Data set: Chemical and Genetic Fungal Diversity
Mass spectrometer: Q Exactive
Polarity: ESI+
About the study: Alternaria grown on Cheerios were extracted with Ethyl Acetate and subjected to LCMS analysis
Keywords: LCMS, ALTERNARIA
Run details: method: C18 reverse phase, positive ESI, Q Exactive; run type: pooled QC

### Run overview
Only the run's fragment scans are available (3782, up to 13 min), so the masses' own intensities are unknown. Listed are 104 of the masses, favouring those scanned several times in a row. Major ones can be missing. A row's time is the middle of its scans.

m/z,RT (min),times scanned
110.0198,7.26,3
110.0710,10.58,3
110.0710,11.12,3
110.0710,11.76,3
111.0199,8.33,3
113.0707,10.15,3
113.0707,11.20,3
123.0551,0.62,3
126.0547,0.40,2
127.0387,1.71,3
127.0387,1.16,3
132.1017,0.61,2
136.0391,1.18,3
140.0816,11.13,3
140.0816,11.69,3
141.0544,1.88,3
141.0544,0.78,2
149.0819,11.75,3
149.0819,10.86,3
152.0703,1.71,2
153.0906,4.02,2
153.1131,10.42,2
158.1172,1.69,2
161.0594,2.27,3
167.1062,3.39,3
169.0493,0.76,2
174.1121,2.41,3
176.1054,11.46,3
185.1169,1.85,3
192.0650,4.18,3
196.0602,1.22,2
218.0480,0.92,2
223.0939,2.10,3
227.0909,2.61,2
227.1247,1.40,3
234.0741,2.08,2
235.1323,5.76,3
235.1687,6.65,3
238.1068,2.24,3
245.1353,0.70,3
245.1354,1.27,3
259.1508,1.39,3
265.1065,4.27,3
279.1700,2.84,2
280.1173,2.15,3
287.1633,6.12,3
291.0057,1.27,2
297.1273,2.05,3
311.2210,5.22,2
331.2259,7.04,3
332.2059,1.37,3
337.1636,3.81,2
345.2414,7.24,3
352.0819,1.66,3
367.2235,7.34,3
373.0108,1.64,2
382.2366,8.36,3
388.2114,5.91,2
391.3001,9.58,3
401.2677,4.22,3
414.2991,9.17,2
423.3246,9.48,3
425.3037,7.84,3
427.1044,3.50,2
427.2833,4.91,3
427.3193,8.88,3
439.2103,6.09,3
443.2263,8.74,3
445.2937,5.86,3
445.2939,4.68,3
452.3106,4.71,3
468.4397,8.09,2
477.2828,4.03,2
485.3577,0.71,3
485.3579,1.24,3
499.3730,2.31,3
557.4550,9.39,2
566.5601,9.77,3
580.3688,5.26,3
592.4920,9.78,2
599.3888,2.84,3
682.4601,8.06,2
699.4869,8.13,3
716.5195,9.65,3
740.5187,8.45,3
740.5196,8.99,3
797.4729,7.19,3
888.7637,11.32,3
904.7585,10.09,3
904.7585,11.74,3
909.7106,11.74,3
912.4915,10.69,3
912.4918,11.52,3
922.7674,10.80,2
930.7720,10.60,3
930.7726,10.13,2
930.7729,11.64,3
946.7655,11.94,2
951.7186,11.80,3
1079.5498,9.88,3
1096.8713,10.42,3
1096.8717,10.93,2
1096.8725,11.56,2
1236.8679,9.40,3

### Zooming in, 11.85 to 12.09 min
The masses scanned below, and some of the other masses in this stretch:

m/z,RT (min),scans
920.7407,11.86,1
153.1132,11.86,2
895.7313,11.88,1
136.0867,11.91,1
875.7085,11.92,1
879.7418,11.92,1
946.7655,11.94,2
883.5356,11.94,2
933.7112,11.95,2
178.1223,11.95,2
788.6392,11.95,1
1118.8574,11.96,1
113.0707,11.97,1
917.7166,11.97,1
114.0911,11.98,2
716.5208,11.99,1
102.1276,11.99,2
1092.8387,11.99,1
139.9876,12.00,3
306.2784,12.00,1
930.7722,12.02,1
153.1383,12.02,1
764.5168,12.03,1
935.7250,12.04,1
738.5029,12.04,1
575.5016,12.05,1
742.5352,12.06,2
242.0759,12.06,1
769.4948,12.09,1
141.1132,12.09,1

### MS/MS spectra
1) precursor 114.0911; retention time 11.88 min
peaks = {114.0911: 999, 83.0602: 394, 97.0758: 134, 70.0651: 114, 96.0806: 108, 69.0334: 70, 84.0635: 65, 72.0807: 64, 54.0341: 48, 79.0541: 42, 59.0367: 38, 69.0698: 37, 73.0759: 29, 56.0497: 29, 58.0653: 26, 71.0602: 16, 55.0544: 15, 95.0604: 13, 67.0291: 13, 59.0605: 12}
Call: Ion C6H12NO+, likely [M+H]+ of C6H11NO; structure open.

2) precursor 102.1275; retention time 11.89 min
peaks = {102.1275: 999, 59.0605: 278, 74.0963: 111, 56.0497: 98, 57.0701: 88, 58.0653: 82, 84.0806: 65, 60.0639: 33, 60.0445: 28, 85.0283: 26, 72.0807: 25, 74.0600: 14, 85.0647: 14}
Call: Ion formula C6H16N+; adduct and structure open.

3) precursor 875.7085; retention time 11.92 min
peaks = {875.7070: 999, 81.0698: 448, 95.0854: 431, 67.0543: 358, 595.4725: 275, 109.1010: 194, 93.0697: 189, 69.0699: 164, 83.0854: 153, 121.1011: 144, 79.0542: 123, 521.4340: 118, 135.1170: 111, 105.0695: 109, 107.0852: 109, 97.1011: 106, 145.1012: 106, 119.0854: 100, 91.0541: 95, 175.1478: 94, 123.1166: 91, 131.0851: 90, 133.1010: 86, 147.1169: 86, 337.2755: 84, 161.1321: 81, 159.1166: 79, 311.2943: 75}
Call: Small ions: 161.1321 C12H17+, 159.1166 C12H15+, 147.1169 C11H15+, 145.1012 C11H13+, 135.1170 C10H15+, 133.1010 C10H13+, 131.0851 C10H11+, 123.1166 C9H15+, 121.1011 C9H13+, 119.0854 C9H11+, 109.1010 C8H13+, 107.0852 C8H11+, 105.0695 C8H9+, 97.1011 C7H13+, 95.0854 C7H11+, 93.0697 C7H9+, 91.0541 C7H7+, 83.0854 C6H11+, 81.0698 C6H9+, 79.0542 C6H7+, 69.0699 C5H9+, 67.0543 C5H7+. No confident formula. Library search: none.

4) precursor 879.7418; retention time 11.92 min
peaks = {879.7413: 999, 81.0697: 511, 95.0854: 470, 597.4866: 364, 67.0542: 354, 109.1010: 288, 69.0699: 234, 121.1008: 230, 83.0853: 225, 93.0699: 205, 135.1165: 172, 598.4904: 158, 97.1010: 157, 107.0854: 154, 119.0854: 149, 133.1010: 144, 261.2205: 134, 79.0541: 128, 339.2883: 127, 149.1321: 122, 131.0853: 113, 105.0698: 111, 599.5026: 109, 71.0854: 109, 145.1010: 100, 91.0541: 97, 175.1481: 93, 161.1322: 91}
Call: Ion C55H100NaO6+, likely [M+Na]+ of C55H100O6; structure open. Confidence 0.88. Class: Glycerolipids.
Fragment ions:
  67.0542 C5H7+
  69.0699 C5H9+
  71.0854 C5H11+
  79.0541 C6H7+
  81.0697 C6H9+
  83.0853 C6H11+
  91.0541 C7H7+
  93.0699 C7H9+
  95.0854 C7H11+
  97.1010 C7H13+
  105.0698 C8H9+
  107.0854 C8H11+
  109.1010 C8H13+
  119.0854 C9H11+
  121.1008 C9H13+
  131.0853 C10H11+
  133.1010 C10H13+
  135.1165 C10H15+
  145.1010 C11H13+
  149.1321 C11H17+
  161.1322 C12H17+
  175.1481 C13H19+
  261.2205 C18H29O+
  339.2883 C21H39O3+
  597.4866 C39H65O4+
  599.5026 C39H67O4+
  879.7413 precursor

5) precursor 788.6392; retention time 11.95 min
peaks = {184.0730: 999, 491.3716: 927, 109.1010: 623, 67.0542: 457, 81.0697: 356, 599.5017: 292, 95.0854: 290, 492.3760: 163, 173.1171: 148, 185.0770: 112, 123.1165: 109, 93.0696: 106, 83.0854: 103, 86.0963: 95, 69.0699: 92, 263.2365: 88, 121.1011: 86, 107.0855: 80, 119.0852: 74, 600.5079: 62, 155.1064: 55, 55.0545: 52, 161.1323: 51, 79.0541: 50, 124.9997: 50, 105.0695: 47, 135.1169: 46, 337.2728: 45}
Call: Small ions: 173.1171 C9H17O3+, 161.1323 C12H17+, 155.1064 C9H15O2+, 123.1165 C9H15+, 121.1011 C9H13+, 119.0852 C9H11+, 109.1010 C8H13+, 107.0855 C8H11+, 95.0854 C7H11+, 93.0696 C7H9+, 86.0963 C5H12N+, 83.0854 C6H11+, 81.0697 C6H9+, 79.0541 C6H7+, 69.0699 C5H9+, 67.0542 C5H7+, 55.0545 C4H7+. No confident formula. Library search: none.

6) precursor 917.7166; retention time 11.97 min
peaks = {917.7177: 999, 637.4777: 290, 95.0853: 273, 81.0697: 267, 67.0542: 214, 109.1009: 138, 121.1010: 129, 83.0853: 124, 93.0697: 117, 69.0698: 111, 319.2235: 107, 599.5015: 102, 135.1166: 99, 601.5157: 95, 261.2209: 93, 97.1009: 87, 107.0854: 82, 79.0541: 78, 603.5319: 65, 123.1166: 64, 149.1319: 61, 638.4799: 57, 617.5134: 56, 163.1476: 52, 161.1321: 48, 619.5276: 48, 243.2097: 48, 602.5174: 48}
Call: Ion C57H98NaO7+, likely [M+Na]+ of C57H98O7; structure open. Confidence 0.72.
Fragment ions:
  67.0542 C5H7+
  69.0698 C5H9+
  79.0541 C6H7+
  81.0697 C6H9+
  83.0853 C6H11+
  93.0697 C7H9+
  95.0853 C7H11+
  97.1009 C7H13+
  107.0854 C8H11+
  109.1009 C8H13+
  121.1010 C9H13+
  123.1166 C9H15+
  135.1166 C10H15+
  149.1319 C11H17+
  161.1321 C12H17+
  163.1476 C12H19+
  243.2097 C18H27+
  261.2209 C18H29O+
  319.2235 C18H32NaO3+
  617.5134 C39H69O5+
  637.4777 C39H66NaO5+
  917.7177 precursor

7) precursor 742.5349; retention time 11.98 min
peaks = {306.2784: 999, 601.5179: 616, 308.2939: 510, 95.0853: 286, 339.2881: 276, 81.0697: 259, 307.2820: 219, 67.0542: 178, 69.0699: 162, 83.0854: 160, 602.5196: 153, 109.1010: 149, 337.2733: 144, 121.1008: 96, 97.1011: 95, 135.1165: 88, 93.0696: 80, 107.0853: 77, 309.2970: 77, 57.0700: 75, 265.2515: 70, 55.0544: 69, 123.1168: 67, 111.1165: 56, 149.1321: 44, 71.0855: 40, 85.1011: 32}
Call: [M+H]+ of PE 36:3, C41H76NO8P (rule-based lipid annotation).
Fragment ions:
  55.0544 C4H7+
  57.0700 C4H9+
  67.0542 C5H7+
  69.0699 C5H9+
  71.0855 C5H11+
  81.0697 C6H9+
  83.0854 C6H11+
  93.0696 C7H9+
  95.0853 C7H11+
  97.1011 C7H13+
  107.0853 C8H11+
  109.1010 C8H13+
  111.1165 C8H15+
  121.1008 C9H13+
  123.1168 C9H15+
  135.1165 C10H15+
  149.1321 C11H17+
  265.2515 C18H33O+
  306.2784 C20H36NO+
  308.2939 C20H38NO+
  337.2733 C21H37O3+
  339.2881 C21H39O3+
  601.5179 C39H69O4+

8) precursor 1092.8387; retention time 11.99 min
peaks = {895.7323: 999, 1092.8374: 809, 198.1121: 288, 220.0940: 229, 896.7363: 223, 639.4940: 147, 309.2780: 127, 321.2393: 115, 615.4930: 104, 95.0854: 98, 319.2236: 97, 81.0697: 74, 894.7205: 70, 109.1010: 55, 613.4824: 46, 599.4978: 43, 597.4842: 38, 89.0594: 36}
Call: Small ions: 109.1010 C8H13+, 95.0854 C7H11+, 81.0697 C6H9+. No confident formula. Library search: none.

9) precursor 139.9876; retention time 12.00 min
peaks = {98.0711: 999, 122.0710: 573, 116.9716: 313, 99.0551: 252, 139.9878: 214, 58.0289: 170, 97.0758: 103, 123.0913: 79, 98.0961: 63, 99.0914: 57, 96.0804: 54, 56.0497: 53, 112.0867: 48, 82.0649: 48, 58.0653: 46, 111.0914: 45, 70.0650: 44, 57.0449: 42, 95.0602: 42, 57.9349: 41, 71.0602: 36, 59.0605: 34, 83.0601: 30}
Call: No confident formula. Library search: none.

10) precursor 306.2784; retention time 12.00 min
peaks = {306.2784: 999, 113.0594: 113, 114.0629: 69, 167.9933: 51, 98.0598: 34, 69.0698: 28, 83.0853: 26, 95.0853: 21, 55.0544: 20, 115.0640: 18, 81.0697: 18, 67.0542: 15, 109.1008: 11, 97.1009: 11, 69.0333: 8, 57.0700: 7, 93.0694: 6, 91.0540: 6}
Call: Tentative composition C20H36NO+. A better scan would help confirm this.

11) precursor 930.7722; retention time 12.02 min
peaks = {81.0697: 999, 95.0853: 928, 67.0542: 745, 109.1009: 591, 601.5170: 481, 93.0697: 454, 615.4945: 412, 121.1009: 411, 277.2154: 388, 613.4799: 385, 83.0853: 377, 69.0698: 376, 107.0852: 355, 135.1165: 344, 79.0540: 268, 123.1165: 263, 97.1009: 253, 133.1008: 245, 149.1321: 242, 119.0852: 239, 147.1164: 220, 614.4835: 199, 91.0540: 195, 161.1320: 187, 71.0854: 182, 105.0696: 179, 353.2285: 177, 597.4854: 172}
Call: Ion C57H104NO8+, likely [M+NH4]+ of C57H100O8; structure open. Confidence 0.87.
Fragment ions:
  67.0542 C5H7+
  69.0698 C5H9+
  71.0854 C5H11+
  79.0540 C6H7+
  81.0697 C6H9+
  83.0853 C6H11+
  91.0540 C7H7+
  93.0697 C7H9+
  95.0853 C7H11+
  97.1009 C7H13+
  105.0696 C8H9+
  107.0852 C8H11+
  109.1009 C8H13+
  119.0852 C9H11+
  121.1009 C9H13+
  123.1165 C9H15+
  133.1008 C10H13+
  135.1165 C10H15+
  147.1164 C11H15+
  149.1321 C11H17+
  161.1320 C12H17+
  277.2154 C18H29O2+
  597.4854 C39H65O4+
  601.5170 C39H69O4+
  613.4799 C39H65O5+
  615.4945 C39H67O5+

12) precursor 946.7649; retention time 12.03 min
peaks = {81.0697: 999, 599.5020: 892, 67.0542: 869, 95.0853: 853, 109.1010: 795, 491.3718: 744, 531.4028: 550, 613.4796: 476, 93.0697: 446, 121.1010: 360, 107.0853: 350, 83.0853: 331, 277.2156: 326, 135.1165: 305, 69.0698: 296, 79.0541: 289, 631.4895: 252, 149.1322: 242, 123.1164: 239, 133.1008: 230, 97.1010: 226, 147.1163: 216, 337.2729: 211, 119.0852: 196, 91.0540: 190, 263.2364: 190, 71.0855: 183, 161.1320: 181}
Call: Tentative composition C57H104NO9+.
Fragment ions:
  67.0542 C5H7+
  69.0698 C5H9+
  71.0855 C5H11+
  79.0541 C6H7+
  81.0697 C6H9+
  83.0853 C6H11+
  91.0540 C7H7+
  93.0697 C7H9+
  95.0853 C7H11+
  97.1010 C7H13+
  107.0853 C8H11+
  109.1010 C8H13+
  119.0852 C9H11+
  121.1010 C9H13+
  123.1164 C9H15+
  133.1008 C10H13+
  135.1165 C10H15+
  147.1163 C11H15+
  149.1322 C11H17+
  161.1320 C12H17+
  263.2364 C18H31O+
  277.2156 C18H29O2+
  337.2729 C21H37O3+
  491.3718 C30H51O5+
  531.4028 C33H55O5+
  599.5020 C39H67O4+
  613.4796 C39H65O5+
  631.4895 C39H67O6+

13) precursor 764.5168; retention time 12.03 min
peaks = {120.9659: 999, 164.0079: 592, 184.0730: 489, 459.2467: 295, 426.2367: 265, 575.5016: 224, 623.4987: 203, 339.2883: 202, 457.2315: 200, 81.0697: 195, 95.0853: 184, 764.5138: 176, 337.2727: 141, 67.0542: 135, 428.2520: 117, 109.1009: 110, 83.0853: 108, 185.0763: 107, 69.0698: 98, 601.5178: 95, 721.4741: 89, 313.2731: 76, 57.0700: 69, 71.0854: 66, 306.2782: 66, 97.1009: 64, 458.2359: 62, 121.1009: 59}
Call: Elutes with scan 7, and the two masses fit one molecule, C41H76NO8P, as [M+H]+ there and [M+Na]+ here. That would make the ion C41H76NNaO8P+.
Fragment ions:
  57.0700 C4H9+
  67.0542 C5H7+
  69.0698 C5H9+
  71.0854 C5H11+
  81.0697 C6H9+
  83.0853 C6H11+
  95.0853 C7H11+
  97.1009 C7H13+
  109.1009 C8H13+
  121.1009 C9H13+
  164.0079 C2H8NNaO4P+
  306.2782 C20H36NO+
  313.2731 C19H37O3+
  337.2727 C21H37O3+
  339.2883 C21H39O3+
  426.2367 C20H38NNaO5P+
  428.2520 C20H40NNaO5P+
  457.2315 C21H39NaO7P+
  459.2467 C21H41NaO7P+
  601.5178 C39H69O4+
  623.4987 C39H68NaO4+
  721.4741 C39H71NaO8P+ (loss of C2H5N)
  764.5138 precursor

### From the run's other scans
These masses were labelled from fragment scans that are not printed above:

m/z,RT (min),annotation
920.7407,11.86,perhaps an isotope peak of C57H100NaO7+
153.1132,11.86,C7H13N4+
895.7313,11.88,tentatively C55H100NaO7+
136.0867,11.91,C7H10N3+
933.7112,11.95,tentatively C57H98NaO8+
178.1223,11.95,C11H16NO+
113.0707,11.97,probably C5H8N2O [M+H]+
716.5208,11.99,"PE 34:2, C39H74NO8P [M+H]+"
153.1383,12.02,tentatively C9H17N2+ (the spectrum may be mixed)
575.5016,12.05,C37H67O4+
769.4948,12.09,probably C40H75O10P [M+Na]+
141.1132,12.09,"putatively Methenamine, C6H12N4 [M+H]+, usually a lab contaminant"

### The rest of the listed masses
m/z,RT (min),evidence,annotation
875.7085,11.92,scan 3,not assigned
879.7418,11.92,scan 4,probably C55H100O6 [M+Na]+
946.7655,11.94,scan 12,tentatively C57H104NO9+
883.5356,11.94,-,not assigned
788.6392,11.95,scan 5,not assigned
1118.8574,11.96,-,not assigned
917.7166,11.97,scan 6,probably C57H98O7 [M+Na]+
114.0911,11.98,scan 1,probably C6H11NO [M+H]+
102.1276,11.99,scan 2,probably C6H16N+
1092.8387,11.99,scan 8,not assigned
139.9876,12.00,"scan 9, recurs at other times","not assigned (perhaps background, or a peak's tail)"
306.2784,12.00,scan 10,tentatively C20H36NO+
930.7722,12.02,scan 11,probably C57H100O8 [M+NH4]+
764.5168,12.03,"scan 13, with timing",probably [M+Na]+ of the molecule that gives 742.5352 (PE 36:3)
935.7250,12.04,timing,probably [M+Na]+ of the molecule that gives 930.7722 (C57H100O8)
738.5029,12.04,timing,probably [M+Na]+ of the molecule that gives 716.5208 (PE 34:2)
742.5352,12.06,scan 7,"PE 36:3, C41H76NO8P [M+H]+"
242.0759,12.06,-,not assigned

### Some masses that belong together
- At 11.99 min, 2 masses probably come from one molecule, PE 34:2 (C39H74NO8P): 716.5208 [M+H]+ and 738.5029 [M+Na]+.
- At 12.02 min, 2 masses probably come from one molecule, C57H100O8: 930.7722 [M+NH4]+ and 935.7250 [M+Na]+.
- At 12.06 min, 2 masses probably come from one molecule, PE 36:3 (C41H76NO8P): 742.5352 [M+H]+ and 764.5168 [M+Na]+.